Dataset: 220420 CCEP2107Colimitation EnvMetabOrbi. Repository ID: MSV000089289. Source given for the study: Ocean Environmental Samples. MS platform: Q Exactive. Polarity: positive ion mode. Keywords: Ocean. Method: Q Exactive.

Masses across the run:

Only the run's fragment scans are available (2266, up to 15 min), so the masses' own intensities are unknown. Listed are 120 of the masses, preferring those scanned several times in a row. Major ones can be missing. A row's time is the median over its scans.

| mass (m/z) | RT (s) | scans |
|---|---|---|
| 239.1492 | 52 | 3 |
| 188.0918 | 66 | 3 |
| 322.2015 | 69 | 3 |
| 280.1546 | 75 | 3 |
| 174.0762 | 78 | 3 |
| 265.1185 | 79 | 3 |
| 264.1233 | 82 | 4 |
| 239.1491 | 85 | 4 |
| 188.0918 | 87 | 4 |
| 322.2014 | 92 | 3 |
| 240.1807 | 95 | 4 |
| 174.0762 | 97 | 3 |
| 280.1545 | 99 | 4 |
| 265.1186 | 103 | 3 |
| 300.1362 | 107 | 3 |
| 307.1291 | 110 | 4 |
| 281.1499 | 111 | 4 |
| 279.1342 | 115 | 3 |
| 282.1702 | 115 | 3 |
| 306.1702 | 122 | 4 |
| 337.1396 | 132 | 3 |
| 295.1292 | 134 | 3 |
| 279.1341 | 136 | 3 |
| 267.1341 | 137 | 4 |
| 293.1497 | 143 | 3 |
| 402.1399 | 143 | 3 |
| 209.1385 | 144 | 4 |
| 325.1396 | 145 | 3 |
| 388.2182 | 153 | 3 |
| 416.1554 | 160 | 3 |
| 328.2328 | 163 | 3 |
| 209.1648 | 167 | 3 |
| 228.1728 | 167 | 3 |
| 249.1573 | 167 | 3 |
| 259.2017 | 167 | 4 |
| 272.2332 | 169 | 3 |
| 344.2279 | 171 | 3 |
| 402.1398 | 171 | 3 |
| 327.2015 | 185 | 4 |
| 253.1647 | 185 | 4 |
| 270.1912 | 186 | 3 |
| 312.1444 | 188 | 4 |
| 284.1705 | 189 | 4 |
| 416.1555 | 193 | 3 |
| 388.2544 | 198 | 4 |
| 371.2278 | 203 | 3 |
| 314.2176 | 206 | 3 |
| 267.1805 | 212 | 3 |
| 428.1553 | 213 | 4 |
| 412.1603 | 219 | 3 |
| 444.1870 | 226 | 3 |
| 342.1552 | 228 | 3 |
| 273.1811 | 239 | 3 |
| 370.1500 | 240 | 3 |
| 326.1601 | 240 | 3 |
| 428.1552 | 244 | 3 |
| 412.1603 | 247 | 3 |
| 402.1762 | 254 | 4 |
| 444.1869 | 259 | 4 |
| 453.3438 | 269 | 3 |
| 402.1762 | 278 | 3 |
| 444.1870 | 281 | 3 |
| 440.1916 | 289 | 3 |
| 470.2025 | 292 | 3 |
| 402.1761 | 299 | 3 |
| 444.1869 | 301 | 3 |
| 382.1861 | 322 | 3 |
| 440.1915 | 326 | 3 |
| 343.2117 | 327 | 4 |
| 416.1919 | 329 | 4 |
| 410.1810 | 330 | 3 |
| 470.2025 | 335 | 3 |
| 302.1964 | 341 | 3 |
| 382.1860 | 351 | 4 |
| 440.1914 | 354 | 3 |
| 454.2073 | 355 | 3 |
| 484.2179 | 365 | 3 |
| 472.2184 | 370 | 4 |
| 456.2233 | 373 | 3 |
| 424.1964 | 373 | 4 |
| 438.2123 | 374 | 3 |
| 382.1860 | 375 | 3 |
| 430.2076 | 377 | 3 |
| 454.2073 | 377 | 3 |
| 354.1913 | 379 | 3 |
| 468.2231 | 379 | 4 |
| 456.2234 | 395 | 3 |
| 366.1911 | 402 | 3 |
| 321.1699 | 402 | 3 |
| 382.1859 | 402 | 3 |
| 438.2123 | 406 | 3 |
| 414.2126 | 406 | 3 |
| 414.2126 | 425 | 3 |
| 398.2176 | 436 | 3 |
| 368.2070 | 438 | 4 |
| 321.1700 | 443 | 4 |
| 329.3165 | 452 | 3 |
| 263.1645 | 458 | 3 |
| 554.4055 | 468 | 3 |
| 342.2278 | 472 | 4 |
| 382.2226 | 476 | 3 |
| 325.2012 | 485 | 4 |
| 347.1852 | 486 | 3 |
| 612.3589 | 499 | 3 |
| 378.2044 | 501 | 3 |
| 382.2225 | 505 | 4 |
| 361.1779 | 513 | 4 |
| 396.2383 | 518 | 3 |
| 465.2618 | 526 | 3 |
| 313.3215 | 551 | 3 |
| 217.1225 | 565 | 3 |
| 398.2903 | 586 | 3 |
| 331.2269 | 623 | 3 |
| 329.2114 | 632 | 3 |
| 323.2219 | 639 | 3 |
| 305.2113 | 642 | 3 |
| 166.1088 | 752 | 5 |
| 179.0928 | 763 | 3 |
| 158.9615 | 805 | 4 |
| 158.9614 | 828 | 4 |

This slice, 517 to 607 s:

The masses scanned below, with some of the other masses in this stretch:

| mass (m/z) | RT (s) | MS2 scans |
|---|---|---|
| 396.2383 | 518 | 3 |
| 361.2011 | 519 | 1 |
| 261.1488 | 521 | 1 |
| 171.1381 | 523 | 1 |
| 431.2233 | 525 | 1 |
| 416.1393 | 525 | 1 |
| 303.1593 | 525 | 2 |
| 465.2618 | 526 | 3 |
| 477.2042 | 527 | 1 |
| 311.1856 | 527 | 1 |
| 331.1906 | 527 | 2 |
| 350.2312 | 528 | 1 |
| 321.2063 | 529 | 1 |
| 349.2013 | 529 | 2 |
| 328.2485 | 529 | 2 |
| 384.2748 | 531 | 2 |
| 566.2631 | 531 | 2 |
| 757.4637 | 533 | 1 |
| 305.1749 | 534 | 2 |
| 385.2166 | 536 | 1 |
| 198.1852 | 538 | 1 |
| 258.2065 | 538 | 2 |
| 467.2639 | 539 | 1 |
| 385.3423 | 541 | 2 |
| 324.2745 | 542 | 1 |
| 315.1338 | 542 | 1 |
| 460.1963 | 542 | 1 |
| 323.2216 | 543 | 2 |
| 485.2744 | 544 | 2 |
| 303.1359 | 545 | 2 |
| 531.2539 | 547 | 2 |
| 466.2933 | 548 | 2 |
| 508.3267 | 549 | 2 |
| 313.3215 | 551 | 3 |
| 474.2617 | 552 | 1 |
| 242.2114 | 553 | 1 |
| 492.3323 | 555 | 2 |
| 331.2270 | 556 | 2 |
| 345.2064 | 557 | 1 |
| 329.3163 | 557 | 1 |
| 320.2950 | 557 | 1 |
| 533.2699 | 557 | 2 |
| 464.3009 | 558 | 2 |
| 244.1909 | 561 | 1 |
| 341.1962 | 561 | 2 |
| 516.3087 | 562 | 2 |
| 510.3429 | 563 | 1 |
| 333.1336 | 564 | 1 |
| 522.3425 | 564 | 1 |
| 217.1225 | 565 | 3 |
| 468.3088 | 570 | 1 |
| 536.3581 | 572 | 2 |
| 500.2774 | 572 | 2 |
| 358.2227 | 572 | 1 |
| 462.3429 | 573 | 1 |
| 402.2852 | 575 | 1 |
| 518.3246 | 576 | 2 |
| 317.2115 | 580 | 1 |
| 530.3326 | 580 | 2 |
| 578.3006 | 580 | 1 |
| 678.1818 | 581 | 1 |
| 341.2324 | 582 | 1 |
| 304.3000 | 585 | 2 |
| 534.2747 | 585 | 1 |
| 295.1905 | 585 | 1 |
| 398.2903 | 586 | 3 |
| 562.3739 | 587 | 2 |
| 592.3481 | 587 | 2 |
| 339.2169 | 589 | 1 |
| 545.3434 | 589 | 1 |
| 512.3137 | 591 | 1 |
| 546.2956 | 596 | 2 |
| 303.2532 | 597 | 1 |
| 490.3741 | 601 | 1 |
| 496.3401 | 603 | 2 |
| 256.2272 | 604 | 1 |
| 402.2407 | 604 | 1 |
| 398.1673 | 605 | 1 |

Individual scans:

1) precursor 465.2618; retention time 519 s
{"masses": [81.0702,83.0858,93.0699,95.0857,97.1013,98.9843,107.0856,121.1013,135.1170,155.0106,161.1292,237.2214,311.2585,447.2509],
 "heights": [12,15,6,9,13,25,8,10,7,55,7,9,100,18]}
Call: Best ion formula, uncertain: C22H42O8P+.
Peak assignments: 447.2509 = C22H40O7P+ loss of H2O; 311.2585 = C19H35O3+ loss of C3H7O5P; 237.2214 = C16H29O+; 155.0106 = C3H8O5P+; 135.1170 = C10H15+; 121.1013 = C9H13+; 107.0856 = C8H11+; 98.9843 = H4O4P+; 97.1013 = C7H13+; 95.0857 = C7H11+; 93.0699 = C7H9+; 83.0858 = C6H11+; 81.0702 = C6H9+

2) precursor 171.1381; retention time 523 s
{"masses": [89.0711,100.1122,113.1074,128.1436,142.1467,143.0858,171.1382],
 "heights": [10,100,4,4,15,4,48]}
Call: Ion C10H19O2+, likely [M+H]+ of C10H18O2; structure open. Some main peaks are unassigned, so the spectrum may be mixed.

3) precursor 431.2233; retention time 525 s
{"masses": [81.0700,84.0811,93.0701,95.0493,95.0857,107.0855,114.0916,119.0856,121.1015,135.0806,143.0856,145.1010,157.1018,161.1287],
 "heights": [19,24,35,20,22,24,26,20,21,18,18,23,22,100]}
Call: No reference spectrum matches. No formula scored well. Small ions: 161.1287 C7H17N2O2+, 157.1018 C12H13+, 145.1010 C11H13+, 143.0856 C11H11+, 135.0806 C9H11O+, 121.1015 C9H13+, 119.0856 C9H11+, 114.0916 C6H12NO+, 107.0855 C8H11+, 95.0857 C7H11+, 95.0493 C6H7O+, 93.0701 C7H9+, 84.0811 C5H10N+, 81.0700 C6H9+.

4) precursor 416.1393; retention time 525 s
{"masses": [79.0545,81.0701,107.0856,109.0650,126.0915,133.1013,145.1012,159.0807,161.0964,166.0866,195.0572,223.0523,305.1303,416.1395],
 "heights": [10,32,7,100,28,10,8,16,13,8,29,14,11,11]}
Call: Best ion formula, uncertain: C20H28Cl2NO4+.
Peak assignments: 416.1395 = C20H28Cl2NO4+ precursor; 305.1303 = C18H22ClO2+ loss of C2H6ClNO2; 223.0523 = C12H12ClO2+ loss of C8H16ClNO2; 195.0572 = C11H12ClO+; 166.0866 = C9H12NO2+; 161.0964 = C11H13O+; 159.0807 = C11H11O+; 145.1012 = C11H13+; 133.1013 = C10H13+; 126.0915 = C7H12NO+; 109.0650 = C7H9O+; 107.0856 = C8H11+; 81.0701 = C6H9+; 79.0545 = C6H7+

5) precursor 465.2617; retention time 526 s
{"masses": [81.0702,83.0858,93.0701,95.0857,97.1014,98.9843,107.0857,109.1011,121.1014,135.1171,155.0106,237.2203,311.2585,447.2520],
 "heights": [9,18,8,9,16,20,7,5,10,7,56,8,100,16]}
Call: Best ion formula, uncertain: C22H42O8P+.
Peak assignments: 447.2520 = C22H40O7P+ loss of H2O; 311.2585 = C19H35O3+ loss of C3H7O5P; 155.0106 = C3H8O5P+; 135.1171 = C10H15+; 121.1014 = C9H13+; 109.1011 = C8H13+; 107.0857 = C8H11+; 98.9843 = H4O4P+; 97.1014 = C7H13+; 95.0857 = C7H11+; 93.0701 = C7H9+; 83.0858 = C6H11+; 81.0702 = C6H9+

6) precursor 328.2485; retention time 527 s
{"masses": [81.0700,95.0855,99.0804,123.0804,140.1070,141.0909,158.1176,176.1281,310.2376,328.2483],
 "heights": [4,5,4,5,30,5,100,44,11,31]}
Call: Level 2: C18H33NO4 | [M+H]+ | CC(C)CC1NC(=O)CCCCCCCC(C)OC(=O)CC1O.
Peak assignments: 328.2483 = C18H34NO4+ precursor; 310.2376 = C18H32NO3+ loss of H2O; 176.1281 = C8H18NO3+ loss of C10H16O; 158.1176 = C8H16NO2+ loss of C10H18O2; 140.1070 = C8H14NO+ loss of C10H20O3; 123.0804 = C8H11O+

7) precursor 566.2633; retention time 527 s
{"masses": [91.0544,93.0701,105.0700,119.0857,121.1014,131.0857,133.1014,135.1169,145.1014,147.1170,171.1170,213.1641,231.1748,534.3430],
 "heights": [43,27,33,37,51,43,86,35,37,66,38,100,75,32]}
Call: Tentatively the lipid SQMG 16:4 (C25H40O11S, [M+NH4]+).
Peak assignments: 231.1748 = C16H23O+; 213.1641 = C16H21+; 171.1170 = C13H15+; 147.1170 = C11H15+; 145.1014 = C11H13+; 135.1169 = C10H15+; 133.1014 = C10H13+; 131.0857 = C10H11+; 121.1014 = C9H13+; 119.0857 = C9H11+; 105.0700 = C8H9+; 93.0701 = C7H9+; 91.0544 = C7H7+

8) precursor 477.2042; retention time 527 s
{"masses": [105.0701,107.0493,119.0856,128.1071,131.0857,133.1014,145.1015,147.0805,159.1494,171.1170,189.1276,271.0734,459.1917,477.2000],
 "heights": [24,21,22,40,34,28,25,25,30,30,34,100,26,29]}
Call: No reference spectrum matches. No formula scored well. Small ions: 171.1170 C13H15+, 159.1494 C8H19N2O+, 145.1015 C11H13+, 133.1014 C10H13+, 131.0857 C10H11+, 128.1071 C7H14NO+, 119.0856 C9H11+, 107.0493 C7H7O+, 105.0701 C8H9+.

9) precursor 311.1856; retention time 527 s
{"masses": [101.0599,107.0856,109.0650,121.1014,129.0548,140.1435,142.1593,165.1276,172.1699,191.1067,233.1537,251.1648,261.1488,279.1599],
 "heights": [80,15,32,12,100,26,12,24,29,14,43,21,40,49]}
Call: Ion C17H27O5+, likely [M+H]+ of C17H26O5; structure open.
Peak assignments: 279.1599 = C16H23O4+ loss of CH4O; 261.1488 = C16H21O3+; 251.1648 = C15H23O3+ loss of C2H4O2; 233.1537 = C15H21O2+ loss of C2H6O3; 191.1067 = C12H15O2+ loss of C5H12O3; 165.1276 = C11H17O+ loss of C6H10O4; 129.0548 = C6H9O3+ loss of C11H18O2; 121.1014 = C9H13+ loss of C8H14O5; 109.0650 = C7H9O+; 107.0856 = C8H11+; 101.0599 = C5H9O2+

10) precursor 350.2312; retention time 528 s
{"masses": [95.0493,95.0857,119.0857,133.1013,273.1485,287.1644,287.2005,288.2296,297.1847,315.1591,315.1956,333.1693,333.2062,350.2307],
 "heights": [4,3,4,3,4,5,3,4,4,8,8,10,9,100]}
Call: Appears at about the same time as scan 6, and the two masses fit one molecule, C18H33NO4, as [M+H]+ there and [M+Na]+ here. That would make the ion C18H33NNaO4+.
Peak assignments: 350.2307 = C18H33NNaO4+ precursor; 288.2296 = C17H31NNaO+ loss of CH2O3; 133.1013 = C10H13+; 119.0857 = C9H11+; 95.0857 = C7H11+; 95.0493 = C6H7O+

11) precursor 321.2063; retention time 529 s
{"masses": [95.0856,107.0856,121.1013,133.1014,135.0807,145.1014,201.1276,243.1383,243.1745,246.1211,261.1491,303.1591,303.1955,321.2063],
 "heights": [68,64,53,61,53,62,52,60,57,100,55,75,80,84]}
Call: Ion C19H29O4+, likely [M+H]+ of C19H28O4; structure open.
Peak assignments: 321.2063 = C19H29O4+ precursor; 303.1955 = C19H27O3+ loss of H2O; 261.1491 = C16H21O3+ loss of C3H8O; 243.1745 = C17H23O+ loss of C2H6O3; 243.1383 = C16H19O2+; 201.1276 = C14H17O+ loss of C5H12O3; 145.1014 = C11H13+ loss of C8H16O4; 135.0807 = C9H11O+ loss of C10H18O3; 133.1014 = C10H13+ loss of C9H16O4; 121.1013 = C9H13+; 107.0856 = C8H11+; 95.0856 = C7H11+

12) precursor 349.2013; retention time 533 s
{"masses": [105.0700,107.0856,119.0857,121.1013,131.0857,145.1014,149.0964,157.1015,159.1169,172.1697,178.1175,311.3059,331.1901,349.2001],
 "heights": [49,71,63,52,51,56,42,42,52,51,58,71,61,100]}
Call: Ion C20H29O5+, likely [M+H]+ of C20H28O5; structure open.
Peak assignments: 349.2001 = C20H29O5+ precursor; 331.1901 = C20H27O4+ loss of H2O; 159.1169 = C12H15+ loss of C8H14O5; 157.1015 = C12H13+ loss of C8H16O5; 149.0964 = C10H13O+; 145.1014 = C11H13+; 131.0857 = C10H11+; 121.1013 = C9H13+; 119.0857 = C9H11+; 107.0856 = C8H11+; 105.0700 = C8H9+

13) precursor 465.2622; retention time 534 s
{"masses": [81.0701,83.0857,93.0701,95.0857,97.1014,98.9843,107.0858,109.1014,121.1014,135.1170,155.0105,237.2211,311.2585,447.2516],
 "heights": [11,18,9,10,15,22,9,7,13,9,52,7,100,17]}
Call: Best ion formula, uncertain: C22H42O8P+.
Peak assignments: 447.2516 = C22H40O7P+ loss of H2O; 311.2585 = C19H35O3+ loss of C3H7O5P; 237.2211 = C16H29O+; 155.0105 = C3H8O5P+; 135.1170 = C10H15+; 121.1014 = C9H13+; 109.1014 = C8H13+; 107.0858 = C8H11+; 98.9843 = H4O4P+; 97.1014 = C7H13+; 95.0857 = C7H11+; 93.0701 = C7H9+; 83.0857 = C6H11+; 81.0701 = C6H9+

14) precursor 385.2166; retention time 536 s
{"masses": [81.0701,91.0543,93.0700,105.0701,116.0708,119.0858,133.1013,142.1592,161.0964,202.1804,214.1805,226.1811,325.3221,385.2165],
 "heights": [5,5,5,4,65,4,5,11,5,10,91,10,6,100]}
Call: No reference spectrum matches. No formula scored well. Small ions: 142.1592 C9H20N+, 133.1013 C10H13+, 116.0708 C5H10NO2+, 93.0700 C7H9+, 91.0543 C7H7+, 81.0701 C6H9+.

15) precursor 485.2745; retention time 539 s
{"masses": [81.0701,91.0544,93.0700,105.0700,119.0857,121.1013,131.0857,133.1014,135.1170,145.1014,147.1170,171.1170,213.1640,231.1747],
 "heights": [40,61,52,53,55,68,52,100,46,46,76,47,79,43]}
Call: Tentatively the lipid MGMG 16:4 (C25H40O9, [M+H]+).
Peak assignments: 231.1747 = C16H23O+; 213.1640 = C16H21+; 171.1170 = C13H15+; 147.1170 = C11H15+; 145.1014 = C11H13+; 135.1170 = C10H15+; 133.1014 = C10H13+; 131.0857 = C10H11+; 121.1013 = C9H13+; 119.0857 = C9H11+; 105.0700 = C8H9+; 93.0700 = C7H9+; 91.0544 = C7H7+; 81.0701 = C6H9+

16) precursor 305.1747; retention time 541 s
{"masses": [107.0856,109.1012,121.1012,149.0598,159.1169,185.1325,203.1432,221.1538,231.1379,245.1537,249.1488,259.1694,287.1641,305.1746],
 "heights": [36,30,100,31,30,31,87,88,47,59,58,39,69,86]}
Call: Tentatively C=C1CCC(C2CC(=O)OC2=O)C(=O)CCC2C1CC2(C)C or a related isomer (C18H24O4, [M+H]+).
Candidates for C18H24O4 [M+H]+, with the chance of each: 11% C=C1CCC(C2CC(=O)OC2=O)C(=O)CCC2C1CC2(C)C; 89% other
Peak assignments: 305.1746 = C18H25O4+ precursor; 287.1641 = C18H23O3+ loss of H2O; 259.1694 = C17H23O2+ loss of CH2O2; 249.1488 = C15H21O3+ loss of C3H4O; 245.1537 = C16H21O2+ loss of C2H4O2; 231.1379 = C15H19O2+ loss of C3H6O2; 221.1538 = C14H21O2+ loss of C4H4O2; 203.1432 = C14H19O+ loss of C4H6O3; 185.1325 = C14H17+ loss of C4H8O4; 159.1169 = C12H15+ loss of C6H10O4; 149.0598 = C9H9O2+ loss of C9H16O2; 121.1012 = C9H13+ loss of C9H12O4; 109.1012 = C8H13+ loss of C10H12O4; 107.0856 = C8H11+ loss of C10H14O4

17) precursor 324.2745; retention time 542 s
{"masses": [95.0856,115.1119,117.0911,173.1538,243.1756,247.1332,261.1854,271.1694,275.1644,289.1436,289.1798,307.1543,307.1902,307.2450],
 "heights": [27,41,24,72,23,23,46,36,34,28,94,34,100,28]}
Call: Ion formula C16H38NO5+; adduct and structure open. Another ion of the same compound would help confirm this. Some main peaks are unassigned, so the spectrum may be mixed.

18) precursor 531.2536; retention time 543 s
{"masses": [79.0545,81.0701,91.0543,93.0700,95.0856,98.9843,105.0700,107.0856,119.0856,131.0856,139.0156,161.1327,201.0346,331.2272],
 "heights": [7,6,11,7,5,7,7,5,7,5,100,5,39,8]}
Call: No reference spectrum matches. No formula scored well. Small ions: 119.0856 C9H11+, 105.0700 C8H9+, 95.0856 C7H11+, 93.0700 C7H9+, 91.0543 C7H7+, 81.0701 C6H9+, 79.0545 C6H7+.

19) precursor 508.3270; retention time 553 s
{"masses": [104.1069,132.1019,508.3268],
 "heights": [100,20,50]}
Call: Likely CCC=CCC=CCC=CCC=CCC=CCC(=O)OCC(O)COC(OCC[N+](C)(C)C)C(=O)[O-] or a close isomer (C28H45NO7, [M+H]+).
Peak assignments: 508.3268 = C28H46NO7+ precursor; 132.1019 = C6H14NO2+; 104.1069 = C5H14NO+

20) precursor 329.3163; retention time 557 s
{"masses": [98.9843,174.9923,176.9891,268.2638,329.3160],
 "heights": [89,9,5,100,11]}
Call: Tentatively N,N-dimethyl-3-(tetradecanoylamino)propan-1-amine oxide, CCCCCCCCCCCCCC(=O)NCCC[N+](C)(C)[O-] or a related isomer (C19H40N2O2, [M+H]+). Class: Fatty Acyls.
Peak assignments: 329.3160 = C19H41N2O2+ precursor; 268.2638 = C17H34NO+ loss of C2H7NO

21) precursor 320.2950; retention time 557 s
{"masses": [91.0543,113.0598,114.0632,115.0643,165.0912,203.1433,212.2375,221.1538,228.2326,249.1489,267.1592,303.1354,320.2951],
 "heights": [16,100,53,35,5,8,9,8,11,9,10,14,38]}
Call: Best ion formula, uncertain: C21H38NO+. Possibly formed in the source. Some main peaks are unassigned, so the spectrum may be mixed.

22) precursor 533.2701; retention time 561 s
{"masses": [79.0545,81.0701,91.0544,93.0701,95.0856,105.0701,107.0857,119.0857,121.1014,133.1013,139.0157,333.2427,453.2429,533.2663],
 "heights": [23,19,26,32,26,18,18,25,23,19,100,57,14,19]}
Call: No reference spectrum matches. Candidate ion formulas, none certain: C26H46O7PS+, score 0.10. Small ions: 133.1013 C10H13+, 121.1014 C9H13+, 119.0857 C9H11+, 107.0857 C8H11+, 105.0701 C8H9+, 95.0856 C7H11+, 93.0701 C7H9+, 91.0544 C7H7+, 81.0701 C6H9+, 79.0545 C6H7+.

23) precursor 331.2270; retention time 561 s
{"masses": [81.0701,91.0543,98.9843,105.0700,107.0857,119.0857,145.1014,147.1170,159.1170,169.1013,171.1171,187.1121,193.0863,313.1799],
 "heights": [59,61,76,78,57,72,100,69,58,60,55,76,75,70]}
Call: Tentatively the lipid FA 20:6;O methyl ester (C21H30O3, [M+H]+).
Peak assignments: 193.0863 = C11H13O3+ loss of C10H18; 187.1121 = C13H15O+ loss of C8H16O2; 171.1171 = C13H15+ loss of C8H16O3; 169.1013 = C13H13+ loss of C8H18O3; 159.1170 = C12H15+ loss of C9H16O3; 147.1170 = C11H15+ loss of C10H16O3; 145.1014 = C11H13+ loss of C10H18O3; 119.0857 = C9H11+; 107.0857 = C8H11+; 105.0700 = C8H9+; 91.0543 = C7H7+; 81.0701 = C6H9+

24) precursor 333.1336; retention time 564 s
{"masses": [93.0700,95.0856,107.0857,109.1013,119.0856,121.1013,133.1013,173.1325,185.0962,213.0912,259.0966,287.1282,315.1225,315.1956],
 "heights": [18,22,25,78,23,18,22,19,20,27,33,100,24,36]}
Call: Ion C18H21O6+, likely [M+H]+ of C18H20O6; structure open.
Peak assignments: 315.1225 = C18H19O5+ loss of H2O; 287.1282 = C17H19O4+ loss of CH2O2; 259.0966 = C15H15O4+ loss of C3H6O2; 213.0912 = C14H13O2+ loss of C4H8O4; 185.0962 = C13H13O+ loss of C5H8O5; 173.1325 = C13H17+ loss of C5H4O6; 133.1013 = C10H13+; 121.1013 = C9H13+; 119.0856 = C9H11+; 109.1013 = C8H13+; 107.0857 = C8H11+; 95.0856 = C7H11+; 93.0700 = C7H9+

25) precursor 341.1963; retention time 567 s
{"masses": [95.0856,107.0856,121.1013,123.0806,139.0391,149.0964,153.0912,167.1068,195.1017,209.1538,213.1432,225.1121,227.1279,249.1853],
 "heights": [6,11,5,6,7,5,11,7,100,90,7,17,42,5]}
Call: Ion C18H29O6+, likely [M+H]+ of C18H28O6; structure open.
Peak assignments: 249.1853 = C16H25O2+ loss of C2H4O4; 227.1279 = C12H19O4+ loss of C6H10O2; 225.1121 = C12H17O4+ loss of C6H12O2; 209.1538 = C13H21O2+ loss of C5H8O4; 195.1017 = C11H15O3+ loss of C7H14O3; 167.1068 = C10H15O2+ loss of C8H14O4; 153.0912 = C9H13O2+ loss of C9H16O4; 149.0964 = C10H13O+ loss of C8H16O5; 139.0391 = C7H7O3+; 123.0806 = C8H11O+; 121.1013 = C9H13+; 107.0856 = C8H11+; 95.0856 = C7H11+

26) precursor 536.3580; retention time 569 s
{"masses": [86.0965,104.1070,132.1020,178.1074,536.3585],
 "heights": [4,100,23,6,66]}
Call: Likely LDGCC 20:5, CCC=CCC=CCC=CCC=CCC=CCCCC(=O)OCC(O)COC(OCC[N+](C)(C)C)C(=O)[O-] or a close isomer (C30H49NO7, [M+H]+). A better scan would help confirm this.
Candidates for C30H49NO7 [M+H]+, with the chance of each: 23% LDGCC 20:5, CCC=CCC=CCC=CCC=CCC=CCCCC(=O)OCC(O)COC(OCC[N+](C)(C)C)C(=O)[O-]; 77% other
Peak assignments: 536.3585 = C30H50NO7+ precursor; 178.1074 = C7H16NO4+; 132.1020 = C6H14NO2+; 104.1070 = C5H14NO+; 86.0965 = C5H12N+

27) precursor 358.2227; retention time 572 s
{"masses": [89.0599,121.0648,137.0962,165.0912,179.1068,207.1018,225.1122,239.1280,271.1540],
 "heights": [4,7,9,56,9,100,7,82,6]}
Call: Ion C18H32NO6+, likely [M+NH4]+ of C18H28O6; structure open.
Peak assignments: 271.1540 = C14H23O5+ loss of C4H9NO; 239.1280 = C13H19O4+ loss of C5H13NO2; 225.1122 = C12H17O4+ loss of C6H15NO2; 179.1068 = C11H15O2+ loss of C7H17NO4; 165.0912 = C10H13O2+ loss of C8H19NO4; 137.0962 = C9H13O+; 121.0648 = C8H9O+; 89.0599 = C4H9O2+

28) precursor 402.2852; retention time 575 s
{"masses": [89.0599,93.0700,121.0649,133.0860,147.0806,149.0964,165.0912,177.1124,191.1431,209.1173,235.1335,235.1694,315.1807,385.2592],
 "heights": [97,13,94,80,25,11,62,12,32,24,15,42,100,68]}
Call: Tentatively CCC(C)(C)c1ccc(OCCOCCOCCOCCOCCO)cc1 or a related isomer (C21H36O6, [M+NH4]+).
Candidates for C21H36O6 [M+NH4]+, with the chance of each: 11% CCC(C)(C)c1ccc(OCCOCCOCCOCCOCCO)cc1; 89% other
Peak assignments: 385.2592 = C21H37O6+ loss of NH3; 315.1807 = C16H27O6+ loss of C5H13N; 209.1173 = C12H17O3+; 191.1431 = C13H19O+; 165.0912 = C10H13O2+; 149.0964 = C10H13O+; 147.0806 = C10H11O+; 121.0649 = C8H9O+; 93.0700 = C7H9+

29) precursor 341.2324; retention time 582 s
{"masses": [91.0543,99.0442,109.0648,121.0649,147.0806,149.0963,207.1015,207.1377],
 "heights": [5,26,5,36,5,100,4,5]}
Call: Best ion formula, uncertain: C19H33O5+.
Peak assignments: 207.1377 = C13H19O2+ loss of C6H14O3; 149.0963 = C10H13O+ loss of C9H20O4; 147.0806 = C10H11O+; 121.0649 = C8H9O+; 109.0648 = C7H9O+; 99.0442 = C5H7O2+; 91.0543 = C7H7+

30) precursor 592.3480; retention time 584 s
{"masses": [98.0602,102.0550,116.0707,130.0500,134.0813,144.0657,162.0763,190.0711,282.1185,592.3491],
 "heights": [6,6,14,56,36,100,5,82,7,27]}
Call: Best ion formula, uncertain: C32H50NO9+. A better scan would help confirm this.
Peak assignments: 592.3491 = C32H50NO9+ precursor; 282.1185 = C10H20NO8+; 190.0711 = C7H12NO5+; 162.0763 = C6H12NO4+; 144.0657 = C6H10NO3+; 134.0813 = C5H12NO3+; 130.0500 = C5H8NO3+; 116.0707 = C5H10NO2+; 102.0550 = C4H8NO2+; 98.0602 = C5H8NO+

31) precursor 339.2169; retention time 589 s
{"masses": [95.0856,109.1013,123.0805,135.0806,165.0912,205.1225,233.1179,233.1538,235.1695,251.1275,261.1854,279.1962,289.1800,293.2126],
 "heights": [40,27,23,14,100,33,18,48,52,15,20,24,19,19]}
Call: Ion C19H31O5+, likely [M+H]+ of C19H30O5; structure open.
Peak assignments: 289.1800 = C18H25O3+; 279.1962 = C17H27O3+ loss of C2H4O2; 261.1854 = C17H25O2+ loss of C2H6O3; 251.1275 = C14H19O4+ loss of C5H12O; 235.1695 = C15H23O2+ loss of C4H8O3; 233.1538 = C15H21O2+ loss of C4H10O3; 205.1225 = C13H17O2+ loss of C6H14O3; 165.0912 = C10H13O2+ loss of C9H18O3; 135.0806 = C9H11O+; 123.0805 = C8H11O+; 109.1013 = C8H13+; 95.0856 = C7H11+

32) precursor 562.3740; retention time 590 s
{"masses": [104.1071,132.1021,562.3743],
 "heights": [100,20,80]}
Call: Tentatively LDGCC 22:6, CCC=CCC=CCC=CCC=CCC=CCC=CCCC(=O)OCC(O)COC(OCC[N+](C)(C)C)C(=O)[O-] or a related isomer (C32H51NO7, [M+H]+). Class: Glycerolipids.
Peak assignments: 562.3743 = C32H52NO7+ precursor; 132.1021 = C6H14NO2+; 104.1071 = C5H14NO+

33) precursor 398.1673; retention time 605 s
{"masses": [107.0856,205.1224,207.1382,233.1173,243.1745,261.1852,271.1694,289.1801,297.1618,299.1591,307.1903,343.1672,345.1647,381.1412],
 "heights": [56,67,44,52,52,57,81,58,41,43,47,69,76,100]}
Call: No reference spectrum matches. No formula scored well. Neutral losses: NH3 to 381.1412. Small ions: 107.0856 C8H11+.

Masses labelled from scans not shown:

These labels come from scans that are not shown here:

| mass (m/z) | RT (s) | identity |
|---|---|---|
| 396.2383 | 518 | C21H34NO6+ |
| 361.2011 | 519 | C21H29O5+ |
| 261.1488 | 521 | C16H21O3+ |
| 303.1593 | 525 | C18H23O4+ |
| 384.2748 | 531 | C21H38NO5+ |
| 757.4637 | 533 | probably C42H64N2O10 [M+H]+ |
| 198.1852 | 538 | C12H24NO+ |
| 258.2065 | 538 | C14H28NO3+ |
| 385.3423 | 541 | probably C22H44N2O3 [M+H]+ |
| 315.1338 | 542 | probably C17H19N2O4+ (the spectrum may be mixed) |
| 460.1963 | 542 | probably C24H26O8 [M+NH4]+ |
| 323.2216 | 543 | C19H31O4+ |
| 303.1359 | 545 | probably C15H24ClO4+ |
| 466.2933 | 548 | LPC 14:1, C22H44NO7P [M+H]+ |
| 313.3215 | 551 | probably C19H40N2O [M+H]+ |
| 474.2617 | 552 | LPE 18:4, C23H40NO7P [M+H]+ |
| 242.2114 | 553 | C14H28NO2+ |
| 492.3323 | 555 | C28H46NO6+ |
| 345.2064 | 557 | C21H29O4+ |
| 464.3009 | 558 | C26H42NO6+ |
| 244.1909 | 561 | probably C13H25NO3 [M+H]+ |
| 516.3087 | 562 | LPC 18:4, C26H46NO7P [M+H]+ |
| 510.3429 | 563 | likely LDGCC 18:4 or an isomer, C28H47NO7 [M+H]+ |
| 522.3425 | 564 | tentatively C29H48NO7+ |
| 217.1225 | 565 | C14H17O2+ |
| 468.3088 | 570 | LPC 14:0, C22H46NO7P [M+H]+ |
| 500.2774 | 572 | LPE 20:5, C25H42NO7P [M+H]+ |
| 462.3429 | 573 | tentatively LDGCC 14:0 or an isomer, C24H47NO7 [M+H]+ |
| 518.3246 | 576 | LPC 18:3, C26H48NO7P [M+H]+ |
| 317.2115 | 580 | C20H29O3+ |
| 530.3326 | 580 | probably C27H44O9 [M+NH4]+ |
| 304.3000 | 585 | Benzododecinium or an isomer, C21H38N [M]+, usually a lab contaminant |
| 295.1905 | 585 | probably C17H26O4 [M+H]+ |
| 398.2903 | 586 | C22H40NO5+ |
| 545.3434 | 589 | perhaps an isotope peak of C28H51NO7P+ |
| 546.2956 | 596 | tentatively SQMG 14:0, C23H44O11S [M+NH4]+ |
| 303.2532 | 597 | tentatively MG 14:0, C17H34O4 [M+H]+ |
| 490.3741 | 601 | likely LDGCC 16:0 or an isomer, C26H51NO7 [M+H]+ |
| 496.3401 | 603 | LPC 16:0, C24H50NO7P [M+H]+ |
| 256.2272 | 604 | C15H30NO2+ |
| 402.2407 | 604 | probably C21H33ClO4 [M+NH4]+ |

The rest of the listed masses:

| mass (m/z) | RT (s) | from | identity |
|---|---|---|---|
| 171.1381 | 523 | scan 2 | probably C10H18O2 [M+H]+ (the spectrum may be mixed) |
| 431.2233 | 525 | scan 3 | unknown |
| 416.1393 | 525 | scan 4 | tentatively C20H28Cl2NO4+ |
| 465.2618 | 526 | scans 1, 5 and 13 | tentatively C22H42O8P+ |
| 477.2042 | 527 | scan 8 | unknown |
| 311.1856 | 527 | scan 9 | probably C17H26O5 [M+H]+ |
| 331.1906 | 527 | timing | probably [M+H-H2O]+ of the molecule that gives 349.2013 (C20H28O5) |
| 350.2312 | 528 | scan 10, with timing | probably [M+Na]+ of the molecule that gives 328.2485 (putatively CC(C)CC1NC(=O)CCCCCCCC(C)OC(=O)CC1O) |
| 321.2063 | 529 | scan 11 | probably C19H28O4 [M+H]+ |
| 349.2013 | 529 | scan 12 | probably C20H28O5 [M+H]+ |
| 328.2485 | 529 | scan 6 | putatively CC(C)CC1NC(=O)CCCCCCCC(C)OC(=O)CC1O, C18H33NO4 [M+H]+ |
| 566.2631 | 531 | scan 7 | tentatively SQMG 16:4, C25H40O11S [M+NH4]+ |
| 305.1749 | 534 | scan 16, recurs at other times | tentatively C=C1CCC(C2CC(=O)OC2=O)C(=O)CCC2C1CC2(C)C or an isomer, C18H24O4 [M+H]+ (perhaps background, or a peak's tail) |
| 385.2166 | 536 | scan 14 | unknown |
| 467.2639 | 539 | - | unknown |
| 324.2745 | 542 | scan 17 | probably C16H38NO5+ (the spectrum may be mixed) |
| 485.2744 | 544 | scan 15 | tentatively MGMG 16:4, C25H40O9 [M+H]+ |
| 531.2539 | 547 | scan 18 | unknown |
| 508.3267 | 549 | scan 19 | likely CCC=CCC=CCC=CCC=CCC=CCC(=O)OCC(O)COC(OCC[N+](C)(C)C)C(=O)[O-] or an isomer, C28H45NO7 [M+H]+ |
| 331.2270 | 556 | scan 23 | tentatively FA 20:6;O methyl ester, C21H30O3 [M+H]+ |
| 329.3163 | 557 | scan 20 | tentatively N,N-dimethyl-3-(tetradecanoylamino)propan-1-amine oxide or an isomer, C19H40N2O2 [M+H]+, usually a lab contaminant |
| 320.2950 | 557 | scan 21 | tentatively C21H38NO+ (the spectrum may be mixed) |
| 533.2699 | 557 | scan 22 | unknown |
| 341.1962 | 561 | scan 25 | probably C18H28O6 [M+H]+ |
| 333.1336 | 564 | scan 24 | probably C18H20O6 [M+H]+ |
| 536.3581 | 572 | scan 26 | likely LDGCC 20:5 or an isomer, C30H49NO7 [M+H]+ |
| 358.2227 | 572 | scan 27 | probably C18H28O6 [M+NH4]+ |
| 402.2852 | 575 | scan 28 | tentatively CCC(C)(C)c1ccc(OCCOCCOCCOCCOCCO)cc1 or an isomer, C21H36O6 [M+NH4]+, usually a lab contaminant |
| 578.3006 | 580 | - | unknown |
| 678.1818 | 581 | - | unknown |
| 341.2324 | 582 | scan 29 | tentatively C19H33O5+ |
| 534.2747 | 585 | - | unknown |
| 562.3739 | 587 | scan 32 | tentatively LDGCC 22:6 or an isomer, C32H51NO7 [M+H]+ |
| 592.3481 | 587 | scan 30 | tentatively C32H50NO9+ |
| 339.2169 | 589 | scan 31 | probably C19H30O5 [M+H]+ |
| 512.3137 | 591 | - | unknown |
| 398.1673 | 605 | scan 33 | unknown |

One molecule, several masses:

- At 529 s, 2 masses probably come from one molecule, C20H28O5: 349.2013 [M+H]+ and 331.1906 [M+H-H2O]+.
- At 529 s, 2 masses probably come from one molecule, putatively CC(C)CC1NC(=O)CCCCCCCC(C)OC(=O)CC1O (C18H33NO4): 328.2485 [M+H]+ and 350.2312 [M+Na]+.